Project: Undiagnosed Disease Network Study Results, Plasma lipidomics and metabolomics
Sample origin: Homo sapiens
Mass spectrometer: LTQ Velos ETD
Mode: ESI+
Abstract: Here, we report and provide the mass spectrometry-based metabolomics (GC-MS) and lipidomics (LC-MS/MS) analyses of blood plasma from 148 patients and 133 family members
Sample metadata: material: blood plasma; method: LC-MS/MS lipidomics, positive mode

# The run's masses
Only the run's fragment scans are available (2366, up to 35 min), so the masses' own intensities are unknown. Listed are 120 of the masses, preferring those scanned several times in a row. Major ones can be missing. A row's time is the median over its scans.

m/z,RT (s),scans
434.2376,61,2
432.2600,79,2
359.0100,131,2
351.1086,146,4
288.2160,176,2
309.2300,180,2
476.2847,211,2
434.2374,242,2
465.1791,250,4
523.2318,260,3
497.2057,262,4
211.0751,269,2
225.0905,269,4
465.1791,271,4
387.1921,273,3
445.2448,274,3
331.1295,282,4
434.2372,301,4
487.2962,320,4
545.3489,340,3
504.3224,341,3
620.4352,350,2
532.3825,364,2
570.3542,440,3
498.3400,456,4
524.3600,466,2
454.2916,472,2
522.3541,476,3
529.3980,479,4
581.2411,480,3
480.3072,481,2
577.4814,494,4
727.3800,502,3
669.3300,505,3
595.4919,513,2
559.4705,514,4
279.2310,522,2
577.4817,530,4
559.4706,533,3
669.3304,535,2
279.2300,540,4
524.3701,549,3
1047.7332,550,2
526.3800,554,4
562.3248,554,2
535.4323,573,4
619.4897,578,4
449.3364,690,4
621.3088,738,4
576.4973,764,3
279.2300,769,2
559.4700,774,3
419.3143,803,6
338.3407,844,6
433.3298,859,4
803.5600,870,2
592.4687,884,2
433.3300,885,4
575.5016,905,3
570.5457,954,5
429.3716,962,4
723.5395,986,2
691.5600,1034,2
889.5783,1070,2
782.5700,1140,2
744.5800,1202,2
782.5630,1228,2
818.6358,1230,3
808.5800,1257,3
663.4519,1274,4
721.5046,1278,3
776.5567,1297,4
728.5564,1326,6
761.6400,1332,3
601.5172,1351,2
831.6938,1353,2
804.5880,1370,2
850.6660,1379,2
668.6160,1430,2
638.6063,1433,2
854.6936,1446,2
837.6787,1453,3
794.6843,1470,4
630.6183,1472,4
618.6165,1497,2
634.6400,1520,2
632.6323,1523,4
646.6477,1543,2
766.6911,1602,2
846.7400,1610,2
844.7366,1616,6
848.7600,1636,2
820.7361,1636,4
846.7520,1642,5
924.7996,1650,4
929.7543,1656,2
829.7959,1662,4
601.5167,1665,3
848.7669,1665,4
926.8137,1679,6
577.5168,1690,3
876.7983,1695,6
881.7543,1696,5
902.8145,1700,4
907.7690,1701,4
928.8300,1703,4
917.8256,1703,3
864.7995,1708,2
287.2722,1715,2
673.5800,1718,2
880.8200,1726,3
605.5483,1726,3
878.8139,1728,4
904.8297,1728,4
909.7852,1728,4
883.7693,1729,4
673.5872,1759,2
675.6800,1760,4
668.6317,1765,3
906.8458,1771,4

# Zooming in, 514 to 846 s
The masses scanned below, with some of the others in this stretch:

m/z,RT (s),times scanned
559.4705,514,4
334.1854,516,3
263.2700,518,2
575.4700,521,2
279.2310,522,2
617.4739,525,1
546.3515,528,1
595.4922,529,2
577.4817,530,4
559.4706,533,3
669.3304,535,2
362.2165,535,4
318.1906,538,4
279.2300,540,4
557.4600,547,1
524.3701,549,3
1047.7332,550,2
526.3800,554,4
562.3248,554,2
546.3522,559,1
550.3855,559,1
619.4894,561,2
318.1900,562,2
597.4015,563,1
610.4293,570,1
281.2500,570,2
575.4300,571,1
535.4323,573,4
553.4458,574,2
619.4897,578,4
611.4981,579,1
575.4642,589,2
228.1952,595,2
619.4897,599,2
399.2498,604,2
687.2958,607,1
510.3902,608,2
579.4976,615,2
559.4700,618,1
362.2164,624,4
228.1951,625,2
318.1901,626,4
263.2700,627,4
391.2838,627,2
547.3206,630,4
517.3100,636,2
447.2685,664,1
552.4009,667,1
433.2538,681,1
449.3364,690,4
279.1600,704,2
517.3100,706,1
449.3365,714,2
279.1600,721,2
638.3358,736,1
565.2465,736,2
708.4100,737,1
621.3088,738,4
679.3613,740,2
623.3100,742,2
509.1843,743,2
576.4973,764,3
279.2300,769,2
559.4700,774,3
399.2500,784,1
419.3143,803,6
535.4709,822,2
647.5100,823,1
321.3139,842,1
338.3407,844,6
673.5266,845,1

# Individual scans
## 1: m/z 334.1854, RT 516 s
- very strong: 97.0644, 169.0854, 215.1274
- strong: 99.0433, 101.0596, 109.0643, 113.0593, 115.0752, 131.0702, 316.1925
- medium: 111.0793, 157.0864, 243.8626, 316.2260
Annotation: Likely formula C15H24O7 ([M+NH4]+, ion C15H28NO7+). A better scan would help confirm this. Estimated probability 0.73.
Assigned peaks:
  m/z 97.0644 C6H9O+
  m/z 99.0433 C5H7O2+
  m/z 101.0596 C5H9O2+
  m/z 109.0643 C7H9O+
  m/z 111.0793 C7H11O+
  m/z 113.0593 C6H9O2+
  m/z 115.0752 C6H11O2+
  m/z 131.0702 C6H11O3+
  m/z 157.0864 C8H13O3+
  m/z 169.0854 C9H13O3+
  m/z 215.1274 C11H19O4+

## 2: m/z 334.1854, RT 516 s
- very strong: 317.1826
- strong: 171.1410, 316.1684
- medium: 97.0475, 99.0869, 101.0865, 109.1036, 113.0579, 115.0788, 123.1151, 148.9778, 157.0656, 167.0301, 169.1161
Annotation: The ion is C15H28NO7+. A better scan would help confirm this.

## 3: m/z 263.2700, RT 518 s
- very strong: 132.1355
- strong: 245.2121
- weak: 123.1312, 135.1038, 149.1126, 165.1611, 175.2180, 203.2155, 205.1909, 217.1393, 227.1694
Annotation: Best ion formula, uncertain: C14H35N2O2+. A better scan would help confirm this. Much of the strong signal is not assigned to this ion.

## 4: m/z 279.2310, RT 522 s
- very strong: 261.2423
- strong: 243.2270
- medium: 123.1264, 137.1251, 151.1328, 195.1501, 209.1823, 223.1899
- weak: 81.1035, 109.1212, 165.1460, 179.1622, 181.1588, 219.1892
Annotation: The ion is C18H31O2+. A better scan would help confirm this. Much of the strong signal is not assigned to this ion.

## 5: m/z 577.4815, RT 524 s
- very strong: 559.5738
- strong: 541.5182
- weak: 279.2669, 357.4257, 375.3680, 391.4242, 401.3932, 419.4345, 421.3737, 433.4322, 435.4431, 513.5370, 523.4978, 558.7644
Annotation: The ion is C36H65O5+. A better scan would help confirm this. Much of the strong signal is not assigned to this ion.

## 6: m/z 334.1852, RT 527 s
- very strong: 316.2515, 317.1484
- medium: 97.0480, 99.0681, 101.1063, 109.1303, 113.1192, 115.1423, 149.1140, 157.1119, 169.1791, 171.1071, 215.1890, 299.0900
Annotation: The ion is C15H28NO7+. A better scan would help confirm this.

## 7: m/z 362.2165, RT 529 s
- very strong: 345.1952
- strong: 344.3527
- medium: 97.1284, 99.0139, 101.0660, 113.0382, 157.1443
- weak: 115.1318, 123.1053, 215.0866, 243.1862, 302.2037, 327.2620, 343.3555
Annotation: The ion is C17H32NO7+. A better scan would help confirm this.

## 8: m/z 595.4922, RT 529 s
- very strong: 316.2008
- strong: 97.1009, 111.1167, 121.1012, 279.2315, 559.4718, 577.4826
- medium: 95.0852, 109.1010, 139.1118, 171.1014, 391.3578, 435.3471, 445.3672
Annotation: Best ion formula, uncertain: C36H67O6+. Another ion of the same compound would help confirm this. Estimated probability 0.89.
Assigned peaks:
  m/z 95.0852 C7H11+
  m/z 97.1009 C7H13+
  m/z 109.1010 C8H13+
  m/z 111.1167 C8H15+
  m/z 121.1012 C9H13+
  m/z 139.1118 C9H15O+
  m/z 171.1014 C9H15O3+
  m/z 279.2315 C18H31O2+
  m/z 391.3578 C26H47O2+
  m/z 435.3471 C27H47O4+
  m/z 559.4718 C36H63O4+ (2 H2O lost)
  m/z 577.4826 C36H65O5+ (H2O lost)

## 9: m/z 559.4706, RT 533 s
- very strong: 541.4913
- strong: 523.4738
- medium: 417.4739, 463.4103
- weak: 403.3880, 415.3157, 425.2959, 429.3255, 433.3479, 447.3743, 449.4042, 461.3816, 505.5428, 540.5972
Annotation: The ion is C36H63O4+. A better scan would help confirm this.

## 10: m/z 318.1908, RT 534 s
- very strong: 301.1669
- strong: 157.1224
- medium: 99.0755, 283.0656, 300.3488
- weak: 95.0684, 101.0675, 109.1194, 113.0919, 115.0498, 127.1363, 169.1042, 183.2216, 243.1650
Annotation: The ion is C15H28NO6+. A better scan would help confirm this.

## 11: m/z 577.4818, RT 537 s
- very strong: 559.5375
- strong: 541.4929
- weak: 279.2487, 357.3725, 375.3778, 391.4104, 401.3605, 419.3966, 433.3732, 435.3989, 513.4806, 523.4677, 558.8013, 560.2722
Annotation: The ion is C36H65O5+. A better scan would help confirm this. Much of the strong signal is not assigned to this ion.

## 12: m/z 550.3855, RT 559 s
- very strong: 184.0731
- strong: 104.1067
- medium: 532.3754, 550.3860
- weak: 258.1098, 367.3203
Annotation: Fragments are those of a lysophosphatidylcholine. Mass fits LPC 20:1, C28H56NO7P, as [M+H]+. The chain is known only by its carbons and double bonds.
Assigned peaks:
  m/z 104.1067 C5H14NO+
  m/z 184.0731 C5H15NO4P+
  m/z 532.3754 C28H55NO6P+ (H2O lost)
  m/z 550.3860 C28H57NO7P+ precursor

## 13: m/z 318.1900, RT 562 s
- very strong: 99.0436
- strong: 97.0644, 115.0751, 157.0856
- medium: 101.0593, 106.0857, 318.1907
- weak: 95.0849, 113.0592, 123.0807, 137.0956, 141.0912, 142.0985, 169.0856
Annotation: Likely formula C15H24O6 ([M+NH4]+, ion C15H28NO6+). Estimated probability 0.93.
Assigned peaks:
  m/z 95.0849 C7H11+
  m/z 97.0644 C6H9O+
  m/z 99.0436 C5H7O2+
  m/z 101.0593 C5H9O2+
  m/z 113.0592 C6H9O2+
  m/z 115.0751 C6H11O2+
  m/z 123.0807 C8H11O+
  m/z 137.0956 C9H13O+
  m/z 141.0912 C8H13O2+
  m/z 157.0856 C8H13O3+
  m/z 169.0856 C9H13O3+
  m/z 318.1907 C15H28NO6+ precursor

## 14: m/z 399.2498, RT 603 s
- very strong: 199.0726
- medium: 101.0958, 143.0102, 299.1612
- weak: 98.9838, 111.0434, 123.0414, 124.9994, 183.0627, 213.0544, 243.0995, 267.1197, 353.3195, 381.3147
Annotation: Level 3: C18H39O7P | [M+H]+ | Tri(butoxyethyl)phosphate or isomer | C(CC)COCCOP(=O)(OCCOCCCC)OCCOCCCC. Class: Organic acids and derivatives > Organic phosphoric acids and derivatives.
Assigned peaks:
  m/z 98.9838 H4O4P+
  m/z 101.0958 C6H13O+
  m/z 124.9994 C2H6O4P+
  m/z 143.0102 C2H8O5P+
  m/z 199.0726 C6H16O5P+
  m/z 243.0995 C8H20O6P+
  m/z 299.1612 C12H28O6P+

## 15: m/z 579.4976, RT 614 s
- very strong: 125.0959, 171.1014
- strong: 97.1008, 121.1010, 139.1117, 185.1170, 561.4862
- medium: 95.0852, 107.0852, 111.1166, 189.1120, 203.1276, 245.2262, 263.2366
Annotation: Formula only (level 4): ion C36H67O5+; adduct uncertain.
Assigned peaks:
  m/z 95.0852 C7H11+
  m/z 97.1008 C7H13+
  m/z 107.0852 C8H11+
  m/z 111.1166 C8H15+
  m/z 121.1010 C9H13+
  m/z 125.0959 C8H13O+
  m/z 139.1117 C9H15O+
  m/z 171.1014 C9H15O3+
  m/z 185.1170 C10H17O3+
  m/z 189.1120 C9H17O4+
  m/z 203.1276 C10H19O4+
  m/z 245.2262 C18H29+
  m/z 263.2366 C18H31O+
  m/z 561.4862 C36H65O4+ (H2O lost)

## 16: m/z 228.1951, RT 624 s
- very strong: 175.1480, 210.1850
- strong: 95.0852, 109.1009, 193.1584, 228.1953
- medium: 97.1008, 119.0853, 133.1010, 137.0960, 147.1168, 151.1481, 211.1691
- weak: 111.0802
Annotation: The ion is C13H26NO2+. Estimated probability 1.00. Likely class: Fatty Acyls.
Assigned peaks:
  m/z 95.0852 C7H11+
  m/z 97.1008 C7H13+
  m/z 109.1009 C8H13+
  m/z 111.0802 C7H11O+
  m/z 119.0853 C9H11+
  m/z 133.1010 C10H13+
  m/z 147.1168 C11H15+
  m/z 151.1481 C11H19+ (C2H7NO2 lost)
  m/z 175.1480 C13H19+ (2 H2O + NH3 lost)
  m/z 193.1584 C13H21O+ (H2O + NH3 lost)
  m/z 210.1850 C13H24NO+ (H2O lost)
  m/z 211.1691 C13H23O2+ (NH3 lost)
  m/z 228.1953 C13H26NO2+ precursor

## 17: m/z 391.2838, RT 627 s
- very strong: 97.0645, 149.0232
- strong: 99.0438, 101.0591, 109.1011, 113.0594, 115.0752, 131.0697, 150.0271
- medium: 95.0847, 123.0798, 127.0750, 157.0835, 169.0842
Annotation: Likely formula C24H38O4 ([M+H]+, ion C24H39O4+). Estimated probability 0.77.
Assigned peaks:
  m/z 95.0847 C7H11+
  m/z 97.0645 C6H9O+
  m/z 99.0438 C5H7O2+
  m/z 101.0591 C5H9O2+
  m/z 109.1011 C8H13+
  m/z 113.0594 C6H9O2+
  m/z 115.0752 C6H11O2+
  m/z 123.0798 C8H11O+
  m/z 127.0750 C7H11O2+
  m/z 131.0697 C6H11O3+
  m/z 149.0232 C8H5O3+

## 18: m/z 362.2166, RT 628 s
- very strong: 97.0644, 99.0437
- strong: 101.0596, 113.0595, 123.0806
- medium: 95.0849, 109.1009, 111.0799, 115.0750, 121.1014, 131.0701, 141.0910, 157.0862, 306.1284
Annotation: Likely formula C17H28O7 ([M+NH4]+, ion C17H32NO7+). Estimated probability 0.78.
Assigned peaks:
  m/z 95.0849 C7H11+
  m/z 97.0644 C6H9O+
  m/z 99.0437 C5H7O2+
  m/z 101.0596 C5H9O2+
  m/z 109.1009 C8H13+
  m/z 111.0799 C7H11O+
  m/z 113.0595 C6H9O2+
  m/z 115.0750 C6H11O2+
  m/z 121.1014 C9H13+
  m/z 123.0806 C8H11O+
  m/z 131.0701 C6H11O3+
  m/z 141.0910 C8H13O2+
  m/z 157.0862 C8H13O3+

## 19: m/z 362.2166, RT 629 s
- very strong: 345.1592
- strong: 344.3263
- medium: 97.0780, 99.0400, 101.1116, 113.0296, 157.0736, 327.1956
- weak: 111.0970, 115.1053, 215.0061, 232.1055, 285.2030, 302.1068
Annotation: The ion is C17H32NO7+. A better scan would help confirm this.

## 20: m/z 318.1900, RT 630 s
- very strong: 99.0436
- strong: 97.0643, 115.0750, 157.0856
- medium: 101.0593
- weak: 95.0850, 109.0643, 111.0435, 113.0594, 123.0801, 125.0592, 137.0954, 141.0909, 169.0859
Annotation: Likely formula C15H24O6 ([M+NH4]+, ion C15H28NO6+). Estimated probability 0.87.
Chance of each structure for C15H24O6 [M+NH4]+:
  CC=COC1C(C2COC(C)(C)O2)OC2OC(C)(C)OC21, p=0.11
  none of these, p=0.89
Assigned peaks:
  m/z 95.0850 C7H11+
  m/z 97.0643 C6H9O+
  m/z 99.0436 C5H7O2+
  m/z 101.0593 C5H9O2+
  m/z 109.0643 C7H9O+
  m/z 111.0435 C6H7O2+
  m/z 113.0594 C6H9O2+
  m/z 115.0750 C6H11O2+
  m/z 123.0801 C8H11O+
  m/z 125.0592 C7H9O2+
  m/z 137.0954 C9H13O+
  m/z 141.0909 C8H13O2+
  m/z 157.0856 C8H13O3+
  m/z 169.0859 C9H13O3+

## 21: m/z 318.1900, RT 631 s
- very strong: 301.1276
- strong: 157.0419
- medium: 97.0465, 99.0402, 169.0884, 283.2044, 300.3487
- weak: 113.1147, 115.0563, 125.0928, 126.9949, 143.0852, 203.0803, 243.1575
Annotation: The ion is C15H28NO6+. A better scan would help confirm this. Much of the strong signal is not assigned to this ion.

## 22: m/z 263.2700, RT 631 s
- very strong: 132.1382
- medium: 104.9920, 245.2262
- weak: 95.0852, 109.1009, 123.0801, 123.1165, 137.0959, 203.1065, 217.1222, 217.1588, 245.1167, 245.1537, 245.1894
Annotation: Best ion formula, uncertain: C14H35N2O2+. Estimated probability 0.74.
Assigned peaks:
  m/z 95.0852 C7H11+
  m/z 109.1009 C8H13+
  m/z 132.1382 C7H18NO+

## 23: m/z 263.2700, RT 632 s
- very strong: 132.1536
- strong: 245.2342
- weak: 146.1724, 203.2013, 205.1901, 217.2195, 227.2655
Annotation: Best ion formula, uncertain: C14H35N2O2+. A better scan would help confirm this. Much of the strong signal is not assigned to this ion.

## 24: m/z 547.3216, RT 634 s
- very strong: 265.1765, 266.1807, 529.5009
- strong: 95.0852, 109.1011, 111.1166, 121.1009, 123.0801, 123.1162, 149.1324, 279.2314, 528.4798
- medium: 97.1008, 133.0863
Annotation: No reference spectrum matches. No confident formula. By mass alone: 149.1324 C11H17+, 133.0863 C6H13O3+, 123.1162 C9H15+, 123.0801 C8H11O+, 121.1009 C9H13+, 111.1166 C8H15+, 109.1011 C8H13+, 97.1008 C7H13+, 95.0852 C7H11+.

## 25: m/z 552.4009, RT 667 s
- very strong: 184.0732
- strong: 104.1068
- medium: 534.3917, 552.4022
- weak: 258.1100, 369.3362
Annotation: LPC 20:0, C28H58NO7P, [M+H]+; lysophosphatidylcholine by its class-specific fragments.
Assigned peaks:
  m/z 104.1068 C5H14NO+
  m/z 184.0732 C5H15NO4P+
  m/z 534.3917 C28H57NO6P+ (H2O lost)
  m/z 552.4022 C28H59NO7P+ precursor

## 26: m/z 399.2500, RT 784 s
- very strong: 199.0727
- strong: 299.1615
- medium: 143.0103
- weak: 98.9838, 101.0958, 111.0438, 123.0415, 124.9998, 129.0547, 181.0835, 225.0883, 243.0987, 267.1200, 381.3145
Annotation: Tentative: Tri(butoxyethyl)phosphate (C18H39O7P, [M+H]+), O(CCOCCCC)P(=O)(OCCOCCCC)OCCOCCCC, or a close isomer. (Organic acids and derivatives > Organic phosphoric acids and derivatives).
Assigned peaks:
  m/z 98.9838 H4O4P+
  m/z 101.0958 C6H13O+
  m/z 124.9998 C2H6O4P+
  m/z 143.0103 C2H8O5P+
  m/z 199.0727 C6H16O5P+
  m/z 225.0883 C8H18O5P+
  m/z 243.0987 C8H20O6P+
  m/z 299.1615 C12H28O6P+

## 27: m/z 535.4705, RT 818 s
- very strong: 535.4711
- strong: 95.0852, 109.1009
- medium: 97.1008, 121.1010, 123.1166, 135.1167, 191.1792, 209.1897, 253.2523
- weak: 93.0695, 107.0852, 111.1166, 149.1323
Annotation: The ion is C34H63O4+. Estimated probability 0.95. Likely class: Glycerolipids.
Assigned peaks:
  m/z 93.0695 C7H9+
  m/z 95.0852 C7H11+
  m/z 97.1008 C7H13+
  m/z 107.0852 C8H11+
  m/z 109.1009 C8H13+
  m/z 111.1166 C8H15+
  m/z 121.1010 C9H13+
  m/z 123.1166 C9H15+
  m/z 135.1167 C10H15+
  m/z 149.1323 C11H17+
  m/z 191.1792 C14H23+
  m/z 209.1897 C14H25O+
  m/z 253.2523 C17H33O+
  m/z 535.4711 C34H63O4+ precursor

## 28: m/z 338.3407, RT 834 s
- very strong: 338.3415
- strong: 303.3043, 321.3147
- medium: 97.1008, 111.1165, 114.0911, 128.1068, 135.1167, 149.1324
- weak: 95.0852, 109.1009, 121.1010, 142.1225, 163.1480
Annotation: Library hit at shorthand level: FA 22:1 amide | C22H43NO | [M+H]+. Belongs to fatty acid amide.
Assigned peaks:
  m/z 97.1008 C7H13+
  m/z 109.1009 C8H13+
  m/z 111.1165 C8H15+
  m/z 114.0911 C6H12NO+
  m/z 121.1010 C9H13+
  m/z 128.1068 C7H14NO+
  m/z 135.1167 C10H15+
  m/z 142.1225 C8H16NO+
  m/z 149.1324 C11H17+
  m/z 163.1480 C12H19+
  m/z 303.3043 C22H39+ (H2O + NH3 lost)
  m/z 321.3147 C22H41O+ (NH3 lost)
  m/z 338.3415 C22H44NO+ precursor

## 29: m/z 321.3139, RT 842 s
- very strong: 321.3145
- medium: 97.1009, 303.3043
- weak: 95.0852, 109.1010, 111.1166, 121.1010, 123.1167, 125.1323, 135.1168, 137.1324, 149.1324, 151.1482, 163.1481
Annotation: Comes out with scan 28, and the two masses fit one molecule, C22H43NO, as [M+H]+ there and [M+H-NH3]+ here. That would make the ion C22H41O+.
Assigned peaks:
  m/z 95.0852 C7H11+
  m/z 97.1009 C7H13+
  m/z 109.1010 C8H13+
  m/z 111.1166 C8H15+
  m/z 121.1010 C9H13+
  m/z 123.1167 C9H15+
  m/z 125.1323 C9H17+
  m/z 135.1168 C10H15+
  m/z 137.1324 C10H17+
  m/z 149.1324 C11H17+
  m/z 151.1482 C11H19+
  m/z 163.1481 C12H19+
  m/z 303.3043 C22H39+ (H2O lost)
  m/z 321.3145 C22H41O+ precursor

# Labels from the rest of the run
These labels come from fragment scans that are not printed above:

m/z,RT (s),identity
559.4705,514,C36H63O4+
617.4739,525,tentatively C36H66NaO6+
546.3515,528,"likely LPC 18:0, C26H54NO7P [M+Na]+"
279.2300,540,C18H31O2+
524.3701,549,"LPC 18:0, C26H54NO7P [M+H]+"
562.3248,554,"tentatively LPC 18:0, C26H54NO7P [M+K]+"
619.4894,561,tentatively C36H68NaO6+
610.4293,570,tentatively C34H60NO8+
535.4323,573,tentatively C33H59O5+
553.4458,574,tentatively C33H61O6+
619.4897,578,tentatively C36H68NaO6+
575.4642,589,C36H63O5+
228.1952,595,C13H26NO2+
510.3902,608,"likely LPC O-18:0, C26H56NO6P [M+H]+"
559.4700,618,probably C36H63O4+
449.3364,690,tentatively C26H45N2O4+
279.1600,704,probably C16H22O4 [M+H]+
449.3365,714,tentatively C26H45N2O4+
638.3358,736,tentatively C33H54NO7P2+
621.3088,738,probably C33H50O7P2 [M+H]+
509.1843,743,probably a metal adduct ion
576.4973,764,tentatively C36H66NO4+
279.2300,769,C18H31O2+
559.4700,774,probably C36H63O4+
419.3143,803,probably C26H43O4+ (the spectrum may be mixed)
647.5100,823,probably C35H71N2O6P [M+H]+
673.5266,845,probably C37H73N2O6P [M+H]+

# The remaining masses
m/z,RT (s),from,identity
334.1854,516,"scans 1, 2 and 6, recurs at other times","probably C15H24O7 [M+NH4]+ (perhaps background, or a peak's tail)"
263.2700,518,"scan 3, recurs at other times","tentatively C14H35N2O2+ (the spectrum may be mixed) (perhaps background, or a peak's tail)"
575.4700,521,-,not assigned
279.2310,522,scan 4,probably C18H31O2+ (the spectrum may be mixed)
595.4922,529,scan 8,tentatively C36H67O6+
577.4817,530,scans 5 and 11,probably C36H65O5+ (the spectrum may be mixed)
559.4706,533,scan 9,probably C36H63O4+
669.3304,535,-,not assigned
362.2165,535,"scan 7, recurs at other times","probably C17H32NO7+ (perhaps background, or a peak's tail)"
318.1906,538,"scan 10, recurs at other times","probably C15H28NO6+ (perhaps background, or a peak's tail)"
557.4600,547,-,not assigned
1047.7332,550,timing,probably [2M+H]+ of the molecule that gives 524.3701 (LPC 18:0)
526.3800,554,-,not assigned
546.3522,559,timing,probably [M+Na]+ of the molecule that gives 562.3248 (tentatively LPC 18:0)
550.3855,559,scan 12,"LPC 20:1, C28H56NO7P [M+H]+"
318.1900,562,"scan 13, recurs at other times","probably C15H24O6 [M+NH4]+ (perhaps background, or a peak's tail)"
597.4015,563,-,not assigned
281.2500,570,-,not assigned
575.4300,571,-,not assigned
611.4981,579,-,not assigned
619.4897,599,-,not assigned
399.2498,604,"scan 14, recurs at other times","tentatively Tri(butoxyethyl)phosphate or an isomer, C18H39O7P [M+H]+, usually a lab contaminant (perhaps background, or a peak's tail)"
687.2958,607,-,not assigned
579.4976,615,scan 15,C36H67O5+
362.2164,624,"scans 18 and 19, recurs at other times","probably C17H28O7 [M+NH4]+ (perhaps background, or a peak's tail)"
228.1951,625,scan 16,C13H26NO2+
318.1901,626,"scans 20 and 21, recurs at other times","probably C15H24O6 [M+NH4]+ (perhaps background, or a peak's tail)"
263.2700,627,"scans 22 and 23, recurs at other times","tentatively C14H35N2O2+ (perhaps background, or a peak's tail)"
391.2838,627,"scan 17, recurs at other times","probably C24H38O4 [M+H]+ (perhaps background, or a peak's tail)"
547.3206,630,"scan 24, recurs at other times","not assigned (perhaps background, or a peak's tail)"
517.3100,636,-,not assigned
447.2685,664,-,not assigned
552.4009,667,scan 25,"LPC 20:0, C28H58NO7P [M+H]+"
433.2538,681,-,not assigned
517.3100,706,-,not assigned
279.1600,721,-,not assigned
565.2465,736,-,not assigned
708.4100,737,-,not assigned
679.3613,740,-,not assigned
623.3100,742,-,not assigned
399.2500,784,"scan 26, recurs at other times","tentatively Tri(butoxyethyl)phosphate or an isomer, C18H39O7P [M+H]+, usually a lab contaminant (perhaps background, or a peak's tail)"
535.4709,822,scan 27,C34H63O4+
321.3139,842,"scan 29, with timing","probably [M+H-NH3]+ of the molecule that gives 338.3407 (putatively FA 22:1 amide), usually a lab contaminant"
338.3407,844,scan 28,"putatively FA 22:1 amide, C22H43NO [M+H]+, usually a lab contaminant"

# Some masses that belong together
- At 549 s, 2 masses probably come from one molecule, LPC 18:0 (C26H54NO7P): 524.3701 [M+H]+ and 1047.7332 [2M+H]+.
- At 554 s, 2 masses probably come from one molecule, tentatively LPC 18:0 (C26H54NO7P): 562.3248 [M+K]+ and 546.3522 [M+Na]+.
- At 844 s, 2 masses probably come from one molecule, putatively FA 22:1 amide (C22H43NO), usually a lab contaminant: 338.3407 [M+H]+ and 321.3139 [M+H-NH3]+.